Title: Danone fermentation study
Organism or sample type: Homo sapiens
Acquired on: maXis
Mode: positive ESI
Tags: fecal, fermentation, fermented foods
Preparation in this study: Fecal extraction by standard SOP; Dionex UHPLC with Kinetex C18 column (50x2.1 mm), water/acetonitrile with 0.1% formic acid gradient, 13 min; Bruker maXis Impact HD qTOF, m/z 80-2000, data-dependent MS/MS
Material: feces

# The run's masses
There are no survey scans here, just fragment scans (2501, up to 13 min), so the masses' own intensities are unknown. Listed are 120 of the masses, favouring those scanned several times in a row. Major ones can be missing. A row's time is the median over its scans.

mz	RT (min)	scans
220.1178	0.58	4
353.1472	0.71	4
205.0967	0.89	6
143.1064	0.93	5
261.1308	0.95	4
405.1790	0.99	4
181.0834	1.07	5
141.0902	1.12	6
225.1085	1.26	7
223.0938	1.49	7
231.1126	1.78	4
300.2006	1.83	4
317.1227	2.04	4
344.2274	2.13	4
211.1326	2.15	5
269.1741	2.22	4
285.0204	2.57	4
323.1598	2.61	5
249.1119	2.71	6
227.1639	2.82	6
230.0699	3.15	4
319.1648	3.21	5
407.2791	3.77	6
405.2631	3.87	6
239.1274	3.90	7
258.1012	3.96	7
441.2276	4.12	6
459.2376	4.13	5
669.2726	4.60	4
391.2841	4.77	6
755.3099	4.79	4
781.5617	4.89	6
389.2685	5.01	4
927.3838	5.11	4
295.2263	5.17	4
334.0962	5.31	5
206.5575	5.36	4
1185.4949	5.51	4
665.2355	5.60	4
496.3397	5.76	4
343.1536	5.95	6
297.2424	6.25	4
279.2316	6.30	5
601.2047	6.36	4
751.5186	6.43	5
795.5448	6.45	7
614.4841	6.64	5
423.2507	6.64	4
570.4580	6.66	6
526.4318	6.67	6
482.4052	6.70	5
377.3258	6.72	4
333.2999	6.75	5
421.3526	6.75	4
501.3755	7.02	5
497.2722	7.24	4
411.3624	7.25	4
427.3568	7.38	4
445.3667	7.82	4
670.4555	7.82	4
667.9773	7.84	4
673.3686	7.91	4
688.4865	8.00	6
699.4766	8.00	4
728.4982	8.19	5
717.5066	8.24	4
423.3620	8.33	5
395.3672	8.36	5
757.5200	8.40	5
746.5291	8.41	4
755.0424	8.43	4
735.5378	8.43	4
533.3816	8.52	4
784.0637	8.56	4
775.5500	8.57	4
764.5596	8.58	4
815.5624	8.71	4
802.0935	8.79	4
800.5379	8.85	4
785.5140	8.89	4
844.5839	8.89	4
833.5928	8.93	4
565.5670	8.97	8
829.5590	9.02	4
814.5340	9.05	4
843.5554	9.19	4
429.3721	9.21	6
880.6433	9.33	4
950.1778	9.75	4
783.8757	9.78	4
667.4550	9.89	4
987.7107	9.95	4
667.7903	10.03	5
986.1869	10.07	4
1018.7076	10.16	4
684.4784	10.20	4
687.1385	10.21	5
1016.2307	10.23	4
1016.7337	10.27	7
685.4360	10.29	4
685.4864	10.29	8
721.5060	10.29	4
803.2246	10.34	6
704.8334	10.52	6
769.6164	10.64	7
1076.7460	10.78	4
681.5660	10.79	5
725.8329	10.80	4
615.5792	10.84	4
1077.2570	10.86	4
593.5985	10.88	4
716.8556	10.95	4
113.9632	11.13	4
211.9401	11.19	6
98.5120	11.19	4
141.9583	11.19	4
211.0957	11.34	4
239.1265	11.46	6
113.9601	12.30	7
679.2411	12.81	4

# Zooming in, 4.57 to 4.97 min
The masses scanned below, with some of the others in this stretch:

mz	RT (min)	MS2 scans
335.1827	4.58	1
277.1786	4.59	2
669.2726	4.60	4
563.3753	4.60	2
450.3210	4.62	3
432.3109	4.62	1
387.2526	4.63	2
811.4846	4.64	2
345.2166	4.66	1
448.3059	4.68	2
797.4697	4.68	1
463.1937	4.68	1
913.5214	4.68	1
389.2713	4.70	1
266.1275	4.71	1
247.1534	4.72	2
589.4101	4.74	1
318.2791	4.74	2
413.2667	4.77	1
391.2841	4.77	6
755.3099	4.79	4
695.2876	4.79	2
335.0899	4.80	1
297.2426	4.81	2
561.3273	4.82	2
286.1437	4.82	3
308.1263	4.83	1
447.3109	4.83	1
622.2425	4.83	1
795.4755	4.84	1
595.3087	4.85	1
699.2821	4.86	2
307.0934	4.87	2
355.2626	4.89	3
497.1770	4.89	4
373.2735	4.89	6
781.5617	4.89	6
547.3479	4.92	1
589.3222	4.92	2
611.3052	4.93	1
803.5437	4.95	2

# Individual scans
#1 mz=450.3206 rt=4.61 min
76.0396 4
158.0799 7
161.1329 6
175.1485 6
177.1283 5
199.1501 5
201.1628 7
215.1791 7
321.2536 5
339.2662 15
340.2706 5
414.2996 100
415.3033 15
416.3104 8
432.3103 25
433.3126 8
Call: [M+H]+, C26H43NO5, CC(CCC(=O)NCC(=O)O)C1CCC2C3C(O)CC4CC(O)CCC4(C)C3CCC12C, Glycoursodeoxycholic acid [level 2].
Annotated peaks: 432.3103 C26H42NO4+ (loss of H2O); 414.2996 C26H40NO3+ (loss of 2 H2O); 215.1791 C16H23+; 201.1628 C15H21+; 175.1485 C13H19+; 161.1329 C12H17+

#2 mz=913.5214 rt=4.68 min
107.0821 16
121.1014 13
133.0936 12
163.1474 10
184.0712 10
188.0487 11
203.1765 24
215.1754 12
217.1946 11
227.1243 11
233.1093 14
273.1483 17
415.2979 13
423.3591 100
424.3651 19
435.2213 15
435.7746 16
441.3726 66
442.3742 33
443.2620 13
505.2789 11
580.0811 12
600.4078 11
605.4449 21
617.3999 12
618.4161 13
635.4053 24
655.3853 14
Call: Small ions: 163.1474 C12H19+, 121.1014 C9H13+.

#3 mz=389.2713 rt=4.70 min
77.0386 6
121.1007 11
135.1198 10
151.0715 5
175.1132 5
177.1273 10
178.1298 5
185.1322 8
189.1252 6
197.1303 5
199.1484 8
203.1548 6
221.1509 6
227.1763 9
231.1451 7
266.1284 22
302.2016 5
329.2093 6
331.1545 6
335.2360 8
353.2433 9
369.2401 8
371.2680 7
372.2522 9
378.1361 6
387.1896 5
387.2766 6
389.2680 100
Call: Small ions: 121.1007 C9H13+, 77.0386 C6H5+.

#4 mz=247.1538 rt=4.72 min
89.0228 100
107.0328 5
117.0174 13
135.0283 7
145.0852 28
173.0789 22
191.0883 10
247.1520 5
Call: Best ion formula, uncertain: C12H23O5+. A better scan would help confirm this. (p = 0.69).
Candidates for C12H22O5 [M+H]+, with the chance of each: butyl 2-(2-butoxy-2-oxoethoxy)acetate, CCCCOC(=O)COCC(=O)OCCCC 0.21; dibutyl (s)-malate, CCCCOC(=O)CC(O)C(=O)OCCCC 0.06; none of these 0.73
Annotated peaks: 247.1520 precursor; 145.0852 C7H13O3+ (loss of C5H10O2); 135.0283 C4H7O5+ (loss of C8H16); 117.0174 C4H5O4+ (loss of C8H18O); 107.0328 C3H7O4+ (loss of C9H16O); 89.0228 C3H5O3+ (loss of C9H18O2)

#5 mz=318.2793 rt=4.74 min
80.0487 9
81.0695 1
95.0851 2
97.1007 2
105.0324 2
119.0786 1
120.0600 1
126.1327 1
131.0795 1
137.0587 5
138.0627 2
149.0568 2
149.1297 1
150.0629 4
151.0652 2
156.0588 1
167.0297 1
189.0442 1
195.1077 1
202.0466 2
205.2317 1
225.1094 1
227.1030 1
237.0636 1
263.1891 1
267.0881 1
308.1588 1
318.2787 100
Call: Best ion formula, uncertain: C21H36NO+.

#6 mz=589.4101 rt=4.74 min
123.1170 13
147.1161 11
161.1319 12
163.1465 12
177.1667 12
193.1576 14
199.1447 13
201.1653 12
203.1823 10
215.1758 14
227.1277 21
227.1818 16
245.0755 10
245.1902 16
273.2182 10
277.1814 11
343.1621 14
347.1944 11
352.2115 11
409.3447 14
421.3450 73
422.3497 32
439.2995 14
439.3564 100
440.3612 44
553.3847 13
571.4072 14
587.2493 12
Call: Best ion formula, uncertain: C35H57O7+. (p = 0.83).
Candidates for C35H56O7 [M+H]+, with the chance of each: CC1(C)CCC2(C(=O)O)CCC3(C)C(C=CC4C5(C)CCC(OC6OC(CO)C(O)C6O)C(C)(C)C5CCC43C)C2C1 0.14; none of these 0.86
Annotated peaks: 439.3564 C30H47O2+ (loss of C5H10O5); 421.3450 C30H45O+ (loss of C5H12O6); 409.3447 C29H45O+ (loss of C6H12O6); 245.1902 C17H25O+; 227.1277 C12H19O4+; 193.1576 C13H21O+; 161.1319 C12H17+; 147.1161 C11H15+; 123.1170 C9H15+

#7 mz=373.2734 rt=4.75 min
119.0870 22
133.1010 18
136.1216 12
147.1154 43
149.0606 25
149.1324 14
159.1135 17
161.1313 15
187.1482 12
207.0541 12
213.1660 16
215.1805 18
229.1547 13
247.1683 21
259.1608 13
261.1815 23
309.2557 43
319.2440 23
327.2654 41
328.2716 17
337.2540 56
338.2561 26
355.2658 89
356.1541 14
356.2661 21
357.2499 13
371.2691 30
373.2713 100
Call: The ion is C24H37O3+.

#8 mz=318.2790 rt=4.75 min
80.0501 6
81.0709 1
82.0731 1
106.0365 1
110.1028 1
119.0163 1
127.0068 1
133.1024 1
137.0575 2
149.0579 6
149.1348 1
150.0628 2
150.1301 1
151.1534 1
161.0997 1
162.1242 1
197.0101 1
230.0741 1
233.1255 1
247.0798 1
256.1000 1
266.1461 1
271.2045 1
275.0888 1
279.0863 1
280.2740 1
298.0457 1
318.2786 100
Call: Best ion formula, uncertain: C21H36NO+.

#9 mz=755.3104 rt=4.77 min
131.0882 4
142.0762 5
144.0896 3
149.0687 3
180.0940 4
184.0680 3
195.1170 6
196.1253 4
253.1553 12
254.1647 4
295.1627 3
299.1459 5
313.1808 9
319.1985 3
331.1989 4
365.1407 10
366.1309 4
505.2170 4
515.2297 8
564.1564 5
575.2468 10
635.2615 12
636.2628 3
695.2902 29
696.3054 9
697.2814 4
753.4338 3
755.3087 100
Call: Best ion formula, uncertain: C34H52NaO17+. A better scan would help confirm this. (p = 0.87).
Annotated peaks: 755.3087 precursor; 575.2468 C28H40NaO11+ (loss of C6H12O6); 515.2297 C19H40NaO14+; 366.1309 C18H22O8+•; 365.1407 C13H26NaO10+; 299.1459 C13H24NaO6+; 254.1647 C16H23NaO+•; 253.1553 C16H22NaO+; 196.1253 C15H16+•; 195.1170 C15H15+; 180.0940 C14H12+•

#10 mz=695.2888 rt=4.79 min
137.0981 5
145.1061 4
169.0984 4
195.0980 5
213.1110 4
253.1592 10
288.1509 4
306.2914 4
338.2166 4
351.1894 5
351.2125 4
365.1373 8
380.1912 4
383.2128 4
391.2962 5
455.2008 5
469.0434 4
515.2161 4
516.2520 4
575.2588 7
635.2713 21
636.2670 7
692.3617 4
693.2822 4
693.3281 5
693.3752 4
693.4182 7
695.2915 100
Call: The ion is C32H48NaO15+. A better scan would help confirm this.

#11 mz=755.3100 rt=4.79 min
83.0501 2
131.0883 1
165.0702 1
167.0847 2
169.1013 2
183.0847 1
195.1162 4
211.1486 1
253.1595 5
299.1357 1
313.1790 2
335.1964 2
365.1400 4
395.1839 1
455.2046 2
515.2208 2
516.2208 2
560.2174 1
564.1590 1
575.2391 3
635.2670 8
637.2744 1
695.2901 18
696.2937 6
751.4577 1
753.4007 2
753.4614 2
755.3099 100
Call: Best ion formula, uncertain: C34H52NaO17+. (p = 0.67).
Annotated peaks: 755.3099 precursor; 455.2046 C24H32NaO7+; 365.1400 C13H26NaO10+; 335.1964 C21H28NaO2+; 313.1790 C20H25O3+; 211.1486 C16H19+; 195.1162 C15H15+; 169.1013 C13H13+; 167.0847 C13H11+; 165.0702 C13H9+

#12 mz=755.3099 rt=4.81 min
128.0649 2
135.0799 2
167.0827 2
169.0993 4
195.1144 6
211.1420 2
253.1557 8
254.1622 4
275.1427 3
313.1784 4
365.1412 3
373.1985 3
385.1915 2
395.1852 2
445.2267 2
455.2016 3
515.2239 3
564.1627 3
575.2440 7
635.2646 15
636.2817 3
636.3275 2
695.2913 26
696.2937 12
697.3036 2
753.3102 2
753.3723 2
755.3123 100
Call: Best ion formula, uncertain: C34H52NaO17+. (p = 0.67).
Annotated peaks: 755.3123 precursor; 695.2913 C34H47O15+; 635.2646 C30H44NaO13+ (loss of C4H8O4); 575.2440 C28H40NaO11+ (loss of C6H12O6); 515.2239 C26H36NaO9+; 455.2016 C24H32NaO7+; 445.2267 C18H37O12+; 395.1852 C24H27O5+; 373.1985 C20H30NaO5+; 365.1412 C13H26NaO10+; 313.1784 C20H25O3+; 275.1427 C20H19O+; 253.1557 C16H22NaO+; 135.0799 C9H11O+

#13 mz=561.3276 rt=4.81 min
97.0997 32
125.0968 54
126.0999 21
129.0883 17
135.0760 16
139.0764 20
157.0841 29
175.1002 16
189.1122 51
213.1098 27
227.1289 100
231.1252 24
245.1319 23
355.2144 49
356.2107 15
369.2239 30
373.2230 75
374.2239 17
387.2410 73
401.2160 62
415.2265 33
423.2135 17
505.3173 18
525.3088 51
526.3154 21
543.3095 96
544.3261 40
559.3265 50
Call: The ion is C28H49O11+. A better scan would help confirm this.

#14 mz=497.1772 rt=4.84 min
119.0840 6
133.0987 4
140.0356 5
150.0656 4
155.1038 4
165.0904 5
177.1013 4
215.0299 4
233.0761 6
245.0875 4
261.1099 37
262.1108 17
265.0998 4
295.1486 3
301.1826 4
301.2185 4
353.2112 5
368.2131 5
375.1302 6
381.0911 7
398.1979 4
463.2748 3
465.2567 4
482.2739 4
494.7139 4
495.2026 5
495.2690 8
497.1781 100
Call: Best ion formula, uncertain: C25H30NaO9+. A better scan would help confirm this.

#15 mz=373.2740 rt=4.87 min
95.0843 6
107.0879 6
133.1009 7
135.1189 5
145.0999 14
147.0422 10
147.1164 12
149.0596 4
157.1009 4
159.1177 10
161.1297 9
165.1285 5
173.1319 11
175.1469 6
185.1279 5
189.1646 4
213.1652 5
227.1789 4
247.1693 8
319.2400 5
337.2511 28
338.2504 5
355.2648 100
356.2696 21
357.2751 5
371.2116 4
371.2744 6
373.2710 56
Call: The ion is C24H37O3+. May be an in-source fragment.

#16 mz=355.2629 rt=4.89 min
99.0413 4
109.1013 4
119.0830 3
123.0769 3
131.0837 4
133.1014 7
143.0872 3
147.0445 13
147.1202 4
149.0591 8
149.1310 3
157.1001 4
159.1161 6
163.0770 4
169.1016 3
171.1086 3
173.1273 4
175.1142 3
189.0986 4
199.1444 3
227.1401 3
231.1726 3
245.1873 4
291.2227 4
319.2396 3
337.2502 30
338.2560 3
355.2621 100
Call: The ion is C24H35O2+. May be an in-source fragment.

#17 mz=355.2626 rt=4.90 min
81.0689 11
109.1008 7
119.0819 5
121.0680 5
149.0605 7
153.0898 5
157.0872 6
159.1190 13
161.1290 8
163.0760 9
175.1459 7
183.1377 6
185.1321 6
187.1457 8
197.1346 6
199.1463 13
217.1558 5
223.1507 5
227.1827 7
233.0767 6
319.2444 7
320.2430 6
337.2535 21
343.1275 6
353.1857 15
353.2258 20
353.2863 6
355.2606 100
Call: The ion is C24H35O2+. May be an in-source fragment.

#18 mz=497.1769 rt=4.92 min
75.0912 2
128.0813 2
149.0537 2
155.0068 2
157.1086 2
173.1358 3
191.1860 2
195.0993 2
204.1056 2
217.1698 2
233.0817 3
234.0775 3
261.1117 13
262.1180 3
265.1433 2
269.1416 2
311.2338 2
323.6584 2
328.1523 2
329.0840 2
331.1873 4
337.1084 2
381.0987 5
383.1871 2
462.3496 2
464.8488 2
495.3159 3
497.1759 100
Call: Best ion formula, uncertain: C25H30NaO9+. A better scan would help confirm this.

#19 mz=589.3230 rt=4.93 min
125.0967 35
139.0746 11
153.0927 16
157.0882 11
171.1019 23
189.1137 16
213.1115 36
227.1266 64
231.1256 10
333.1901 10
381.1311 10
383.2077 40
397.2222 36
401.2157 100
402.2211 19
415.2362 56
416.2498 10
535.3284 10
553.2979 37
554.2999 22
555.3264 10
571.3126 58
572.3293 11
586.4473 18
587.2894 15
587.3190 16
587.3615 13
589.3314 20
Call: Best ion formula, uncertain: C29H49O12+.
Annotated peaks: 571.3126 C29H47O11+ (loss of H2O); 553.2979 C29H45O10+ (loss of 2 H2O); 401.2157 C20H33O8+ (loss of C9H16O4); 397.2222 C21H33O7+ (loss of C8H16O5); 333.1901 C16H29O7+; 227.1266 C12H19O4+; 213.1115 C11H17O4+; 171.1019 C9H15O3+; 139.0746 C8H11O2+; 125.0967 C8H13O+

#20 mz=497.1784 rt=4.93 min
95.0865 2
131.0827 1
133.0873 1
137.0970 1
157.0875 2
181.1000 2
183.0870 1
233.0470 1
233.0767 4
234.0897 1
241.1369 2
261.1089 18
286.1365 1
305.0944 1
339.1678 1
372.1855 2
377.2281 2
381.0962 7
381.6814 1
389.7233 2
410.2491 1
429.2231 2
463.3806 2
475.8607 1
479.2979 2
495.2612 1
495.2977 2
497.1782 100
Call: Best ion formula, uncertain: C25H30NaO9+. A better scan would help confirm this. (p = 0.82).
Annotated peaks: 497.1782 precursor; 261.1089 C13H18NaO4+; 183.0870 C6H15O6+; 181.1000 C14H13+

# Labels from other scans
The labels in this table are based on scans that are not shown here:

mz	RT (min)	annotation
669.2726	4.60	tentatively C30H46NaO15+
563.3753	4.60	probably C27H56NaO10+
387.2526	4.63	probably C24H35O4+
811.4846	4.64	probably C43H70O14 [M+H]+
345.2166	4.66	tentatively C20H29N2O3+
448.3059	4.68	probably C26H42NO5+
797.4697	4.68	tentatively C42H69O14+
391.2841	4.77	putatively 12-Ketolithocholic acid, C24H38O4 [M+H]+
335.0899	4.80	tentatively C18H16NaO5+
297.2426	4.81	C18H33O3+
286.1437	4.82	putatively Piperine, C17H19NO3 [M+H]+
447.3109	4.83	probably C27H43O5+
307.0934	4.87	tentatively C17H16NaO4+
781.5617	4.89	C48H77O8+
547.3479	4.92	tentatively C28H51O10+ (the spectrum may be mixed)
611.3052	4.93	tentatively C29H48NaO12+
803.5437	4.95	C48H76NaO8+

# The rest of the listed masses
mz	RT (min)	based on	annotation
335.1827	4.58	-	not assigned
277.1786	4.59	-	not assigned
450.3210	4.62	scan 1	putatively Glycoursodeoxycholic acid, C26H43NO5 [M+H]+
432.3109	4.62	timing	probably [M+H-H2O]+ of the molecule that gives 450.3210 (putatively Glycoursodeoxycholic acid)
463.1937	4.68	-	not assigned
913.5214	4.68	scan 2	not assigned
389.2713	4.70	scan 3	not assigned
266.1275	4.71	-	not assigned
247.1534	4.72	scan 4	tentatively C12H23O5+
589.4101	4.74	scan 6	tentatively C35H57O7+
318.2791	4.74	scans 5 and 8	tentatively C21H36NO+
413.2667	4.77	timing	probably [M+Na]+ of the molecule that gives 391.2841 (putatively 12-Ketolithocholic acid)
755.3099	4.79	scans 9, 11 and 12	tentatively C34H52NaO17+
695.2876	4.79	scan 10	probably C32H48NaO15+
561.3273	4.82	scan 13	probably C28H49O11+
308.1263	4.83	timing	probably [M+Na]+ of the molecule that gives 286.1437 (putatively Piperine)
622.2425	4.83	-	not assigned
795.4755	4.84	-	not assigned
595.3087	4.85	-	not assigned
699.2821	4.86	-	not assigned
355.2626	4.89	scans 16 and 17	probably C24H35O2+
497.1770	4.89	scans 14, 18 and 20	tentatively C25H30NaO9+
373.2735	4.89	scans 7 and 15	probably C24H37O3+
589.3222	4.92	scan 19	tentatively C29H49O12+

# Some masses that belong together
- At 4.62 min, 2 masses probably come from one molecule, putatively Glycoursodeoxycholic acid (C26H43NO5): 450.3210 [M+H]+ and 432.3109 [M+H-H2O]+.
- At 4.77 min, 2 masses probably come from one molecule, putatively 12-Ketolithocholic acid (C24H38O4): 391.2841 [M+H]+ and 413.2667 [M+Na]+.
- At 4.82 min, 2 masses probably come from one molecule, putatively Piperine (C17H19NO3): 286.1437 [M+H]+ and 308.1263 [M+Na]+.